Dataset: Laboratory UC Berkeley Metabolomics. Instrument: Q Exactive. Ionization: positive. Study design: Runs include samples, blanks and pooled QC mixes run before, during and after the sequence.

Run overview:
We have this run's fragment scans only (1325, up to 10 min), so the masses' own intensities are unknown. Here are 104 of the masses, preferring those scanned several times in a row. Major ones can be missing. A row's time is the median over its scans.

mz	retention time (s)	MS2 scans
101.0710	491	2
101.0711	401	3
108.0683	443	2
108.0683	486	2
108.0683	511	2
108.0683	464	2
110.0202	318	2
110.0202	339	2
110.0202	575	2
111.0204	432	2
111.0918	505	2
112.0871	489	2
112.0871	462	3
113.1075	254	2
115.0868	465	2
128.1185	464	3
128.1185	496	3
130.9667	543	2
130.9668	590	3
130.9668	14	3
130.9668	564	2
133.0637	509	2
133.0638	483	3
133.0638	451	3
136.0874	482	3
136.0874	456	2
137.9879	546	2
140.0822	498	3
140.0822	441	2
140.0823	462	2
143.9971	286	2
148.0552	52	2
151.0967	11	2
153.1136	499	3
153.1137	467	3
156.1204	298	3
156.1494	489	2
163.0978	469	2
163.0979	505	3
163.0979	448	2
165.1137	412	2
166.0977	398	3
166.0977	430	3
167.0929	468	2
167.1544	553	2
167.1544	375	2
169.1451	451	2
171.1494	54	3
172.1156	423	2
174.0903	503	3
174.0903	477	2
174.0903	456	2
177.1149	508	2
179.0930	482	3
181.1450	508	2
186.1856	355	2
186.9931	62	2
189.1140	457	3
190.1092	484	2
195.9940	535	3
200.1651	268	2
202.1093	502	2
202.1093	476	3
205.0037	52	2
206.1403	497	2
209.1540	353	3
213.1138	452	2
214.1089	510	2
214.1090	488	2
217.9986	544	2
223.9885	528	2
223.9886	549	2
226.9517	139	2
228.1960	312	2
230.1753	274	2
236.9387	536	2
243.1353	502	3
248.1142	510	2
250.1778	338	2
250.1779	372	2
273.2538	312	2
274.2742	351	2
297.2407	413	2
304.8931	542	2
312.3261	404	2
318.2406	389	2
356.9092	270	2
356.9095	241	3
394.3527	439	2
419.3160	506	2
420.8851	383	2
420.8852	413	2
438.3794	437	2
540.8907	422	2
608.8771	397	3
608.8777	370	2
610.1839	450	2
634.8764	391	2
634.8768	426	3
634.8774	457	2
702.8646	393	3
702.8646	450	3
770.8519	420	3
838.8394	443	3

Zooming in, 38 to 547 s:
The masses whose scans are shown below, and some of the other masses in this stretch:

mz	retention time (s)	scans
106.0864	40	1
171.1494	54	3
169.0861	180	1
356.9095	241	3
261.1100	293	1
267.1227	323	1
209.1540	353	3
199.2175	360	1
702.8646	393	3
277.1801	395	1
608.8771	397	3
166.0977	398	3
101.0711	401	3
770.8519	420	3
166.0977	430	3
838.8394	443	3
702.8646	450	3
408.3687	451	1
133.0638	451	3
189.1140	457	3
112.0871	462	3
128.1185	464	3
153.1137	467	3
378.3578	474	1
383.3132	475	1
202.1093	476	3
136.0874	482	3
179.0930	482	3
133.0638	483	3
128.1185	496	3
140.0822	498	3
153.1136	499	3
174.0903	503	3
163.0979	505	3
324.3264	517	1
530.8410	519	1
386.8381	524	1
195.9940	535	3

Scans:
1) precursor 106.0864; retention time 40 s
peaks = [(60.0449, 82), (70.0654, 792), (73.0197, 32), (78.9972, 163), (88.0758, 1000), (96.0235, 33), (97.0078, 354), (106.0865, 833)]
Likely Diethanolamine, OCCNCCO (C4H11NO2, [M+H]+). Confidence 0.89. Class: Organonitrogen compounds.
Chance of each structure for C4H11NO2 [M+H]+:
- Diethanolamine, OCCNCCO 89%
- not listed 11%
Assigned peaks:
- 60.0449 C2H6NO+ loss of C2H6O
- 70.0654 C4H8N+ loss of 2 H2O
- 88.0758 C4H10NO+ loss of H2O
- 106.0865 precursor

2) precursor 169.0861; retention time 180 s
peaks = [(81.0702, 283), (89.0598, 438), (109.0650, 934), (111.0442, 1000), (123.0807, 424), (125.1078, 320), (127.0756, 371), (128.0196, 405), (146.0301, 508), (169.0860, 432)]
Likely formula C9H12O3 ([M+H]+, ion C9H13O3+). Confidence 0.82.
Chance of each structure for C9H12O3 [M+H]+:
- 3,5-dimethyl-5-(2-oxopropyl)furan-2-one, CC(=O)CC1(C)C=C(C)C(=O)O1 19%
- 3-methyl-2-(3-oxobutyl)-2H-furan-5-one, CC(=O)CCC1OC(=O)C=C1C 8%
- CC(=O)CCC1=C(C)COC1=O (in silico) 7%
- CC(=O)CC1OC(=O)C(C)=C1C (in silico) 3%
- not listed 63%
Assigned peaks:
- 81.0702 C6H9+ loss of C3H4O3
- 89.0598 C4H9O2+ loss of C5H4O
- 109.0650 C7H9O+ loss of C2H4O2
- 111.0442 C6H7O2+ loss of C3H6O
- 123.0807 C8H11O+ loss of CH2O2
- 127.0756 C7H11O2+ loss of C2H2O
- 169.0860 precursor

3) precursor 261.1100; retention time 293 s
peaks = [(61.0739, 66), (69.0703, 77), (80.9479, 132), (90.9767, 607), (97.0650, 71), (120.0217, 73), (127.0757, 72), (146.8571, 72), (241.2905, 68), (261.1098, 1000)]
Ion formula C13H18NaO4+; adduct and structure open. Another ion of the same compound would help confirm this.

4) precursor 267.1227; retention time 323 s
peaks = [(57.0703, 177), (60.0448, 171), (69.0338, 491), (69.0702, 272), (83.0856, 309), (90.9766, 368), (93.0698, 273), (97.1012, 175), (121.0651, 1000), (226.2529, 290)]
Tentative composition C14H19O5+. Confidence 0.81.
Assigned peaks:
- 57.0703 C4H9+
- 69.0338 C4H5O+
- 69.0702 C5H9+
- 83.0856 C6H11+
- 93.0698 C7H9+
- 97.1012 C7H13+
- 121.0651 C8H9O+

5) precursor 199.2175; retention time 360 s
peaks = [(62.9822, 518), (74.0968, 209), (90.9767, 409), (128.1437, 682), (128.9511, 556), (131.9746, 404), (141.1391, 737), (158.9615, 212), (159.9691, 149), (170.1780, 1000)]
Fragments with one fitting formula: 141.1391 C8H17N2+, 128.1437 C8H18N+, 74.0968 C4H12N+. Candidate ion formulas, none certain: C12H27N2+, score 0.12.

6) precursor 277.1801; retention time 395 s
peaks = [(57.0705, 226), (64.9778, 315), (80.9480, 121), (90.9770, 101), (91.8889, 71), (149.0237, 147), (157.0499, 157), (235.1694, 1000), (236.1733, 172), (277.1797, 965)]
Tentative composition C17H25O3+. Confidence 0.61.
Chance of each structure for C17H24O3 [M+H]+:
- (2,6-ditert-butyl-4-formylphenyl) acetate, CC(=O)Oc1c(C(C)(C)C)cc(C=O)cc1C(C)(C)C 43%
- (2,4-ditert-butyl-6-formylphenyl) acetate, CC(=O)Oc1c(C=O)cc(C(C)(C)C)cc1C(C)(C)C 5%
- not listed 52%
Assigned peaks:
- 57.0705 C4H9+
- 149.0237 C8H5O3+
- 235.1694 C15H23O2+ loss of C2H2O
- 277.1797 precursor

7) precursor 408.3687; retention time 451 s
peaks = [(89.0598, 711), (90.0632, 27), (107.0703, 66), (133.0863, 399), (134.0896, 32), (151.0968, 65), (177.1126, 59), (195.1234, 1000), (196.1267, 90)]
Tentatively 2-[2-[2-(2-tetradecoxyethoxy)ethoxy]ethoxy]ethanol, CCCCCCCCCCCCCCOCCOCCOCCOCCO or a related isomer (C22H46O5, [M+NH4]+). Confidence 0.64. Class: Organooxygen compounds.
Assigned peaks:
- 107.0703 C4H11O3+
- 151.0968 C6H15O4+
- 195.1234 C8H19O5+

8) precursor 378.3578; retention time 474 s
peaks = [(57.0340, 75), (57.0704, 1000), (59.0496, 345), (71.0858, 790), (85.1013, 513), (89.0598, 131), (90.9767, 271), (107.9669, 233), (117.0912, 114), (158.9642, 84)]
Tentatively 1-[1-(1-dodecoxypropan-2-yloxy)propan-2-yloxy]propan-2-ol, CCCCCCCCCCCCOCC(C)OCC(C)OCC(C)O or a related isomer (C21H44O4, [M+NH4]+). Confidence 0.66. Class: Organooxygen compounds.
Assigned peaks:
- 57.0340 C3H5O+
- 57.0704 C4H9+
- 59.0496 C3H7O+
- 71.0858 C5H11+
- 85.1013 C6H13+
- 117.0912 C6H13O2+

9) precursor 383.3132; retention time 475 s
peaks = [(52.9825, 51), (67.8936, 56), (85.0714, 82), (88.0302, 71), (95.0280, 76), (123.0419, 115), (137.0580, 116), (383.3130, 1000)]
Comes out with scan 8, and together they fit one molecule, C21H44O4, as [M+NH4]+ there and [M+Na]+ here. So this ion is probably C21H44NaO4+.

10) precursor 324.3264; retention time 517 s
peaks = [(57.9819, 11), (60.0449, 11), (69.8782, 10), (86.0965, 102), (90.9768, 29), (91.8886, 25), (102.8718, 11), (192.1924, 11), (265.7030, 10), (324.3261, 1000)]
Likely formula C21H41NO ([M+H]+, ion C21H42NO+). Confidence 0.79.
Chance of each structure:
- 1-piperidin-1-ylhexadecan-1-one, CCCCCCCCCCCCCCCC(=O)N1CCCCC1 as [M+H]+ 46%
- N-[(2R)-1-hydroxy-3-methylbutan-2-yl]hexadecanamide, CCCCCCCCCCCCCCCC(=O)NC(CO)C(C)C as [M+H-H2O]+ 5%
- not listed 49%
Assigned peaks:
- 60.0449 C2H6NO+
- 86.0965 C5H12N+
- 324.3261 precursor

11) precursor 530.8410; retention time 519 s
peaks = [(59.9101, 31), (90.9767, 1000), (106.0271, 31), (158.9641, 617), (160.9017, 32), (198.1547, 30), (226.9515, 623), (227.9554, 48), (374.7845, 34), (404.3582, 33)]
Likely salt cluster ion: C5H9O12Cl2Na7K+. Confidence 0.85.

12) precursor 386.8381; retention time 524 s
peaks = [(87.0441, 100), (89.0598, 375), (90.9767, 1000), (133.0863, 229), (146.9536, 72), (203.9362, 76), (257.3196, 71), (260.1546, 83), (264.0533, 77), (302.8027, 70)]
Fragments with one fitting formula: 133.0863 C6H13O3+, 89.0598 C4H9O2+, 87.0441 C4H7O2+.

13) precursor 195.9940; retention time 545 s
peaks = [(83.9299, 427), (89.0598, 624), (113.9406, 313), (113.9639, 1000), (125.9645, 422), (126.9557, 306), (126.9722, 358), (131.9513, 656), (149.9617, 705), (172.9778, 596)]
Likely inorganic or metal-containing ion. Confidence 0.80.

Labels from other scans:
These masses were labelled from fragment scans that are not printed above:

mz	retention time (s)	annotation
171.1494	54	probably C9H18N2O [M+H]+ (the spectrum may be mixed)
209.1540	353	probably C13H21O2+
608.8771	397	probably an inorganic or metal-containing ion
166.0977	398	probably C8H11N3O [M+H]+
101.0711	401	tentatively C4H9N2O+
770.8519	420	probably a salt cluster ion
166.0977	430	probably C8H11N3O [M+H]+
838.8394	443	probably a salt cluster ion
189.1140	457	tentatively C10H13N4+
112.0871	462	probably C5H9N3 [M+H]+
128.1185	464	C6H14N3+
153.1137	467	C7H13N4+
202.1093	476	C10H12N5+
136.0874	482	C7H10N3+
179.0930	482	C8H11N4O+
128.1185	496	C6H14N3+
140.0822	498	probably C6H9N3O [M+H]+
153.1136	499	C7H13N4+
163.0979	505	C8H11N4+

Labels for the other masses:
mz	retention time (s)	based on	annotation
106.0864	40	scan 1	likely Diethanolamine, C4H11NO2 [M+H]+, usually a lab contaminant
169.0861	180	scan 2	probably C9H12O3 [M+H]+
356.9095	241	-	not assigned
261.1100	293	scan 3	probably C13H18NaO4+
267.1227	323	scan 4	tentatively C14H19O5+
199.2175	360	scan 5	not assigned
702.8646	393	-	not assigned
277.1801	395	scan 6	tentatively C17H25O3+
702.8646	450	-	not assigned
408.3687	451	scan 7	tentatively 2-[2-[2-(2-tetradecoxyethoxy)ethoxy]ethoxy]ethanol or an isomer, C22H46O5 [M+NH4]+, usually a lab contaminant
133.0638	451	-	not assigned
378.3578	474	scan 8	tentatively 1-[1-(1-dodecoxypropan-2-yloxy)propan-2-yloxy]propan-2-ol or an isomer, C21H44O4 [M+NH4]+, usually a lab contaminant
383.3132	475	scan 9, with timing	probably [M+Na]+ of the molecule that gives 378.3578 (C21H44O4), usually a lab contaminant
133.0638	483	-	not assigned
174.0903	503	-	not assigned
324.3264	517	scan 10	probably C21H41NO [M+H]+
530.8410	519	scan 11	probably a salt cluster ion
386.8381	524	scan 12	not assigned
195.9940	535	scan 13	probably an inorganic or metal-containing ion

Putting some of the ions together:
- At 474 s, 2 masses probably come from one molecule, tentatively 1-[1-(1-dodecoxypropan-2-yloxy)propan-2-yloxy]propan-2-ol or an isomer (C21H44O4), usually a lab contaminant: 378.3578 [M+NH4]+ and 383.3132 [M+Na]+.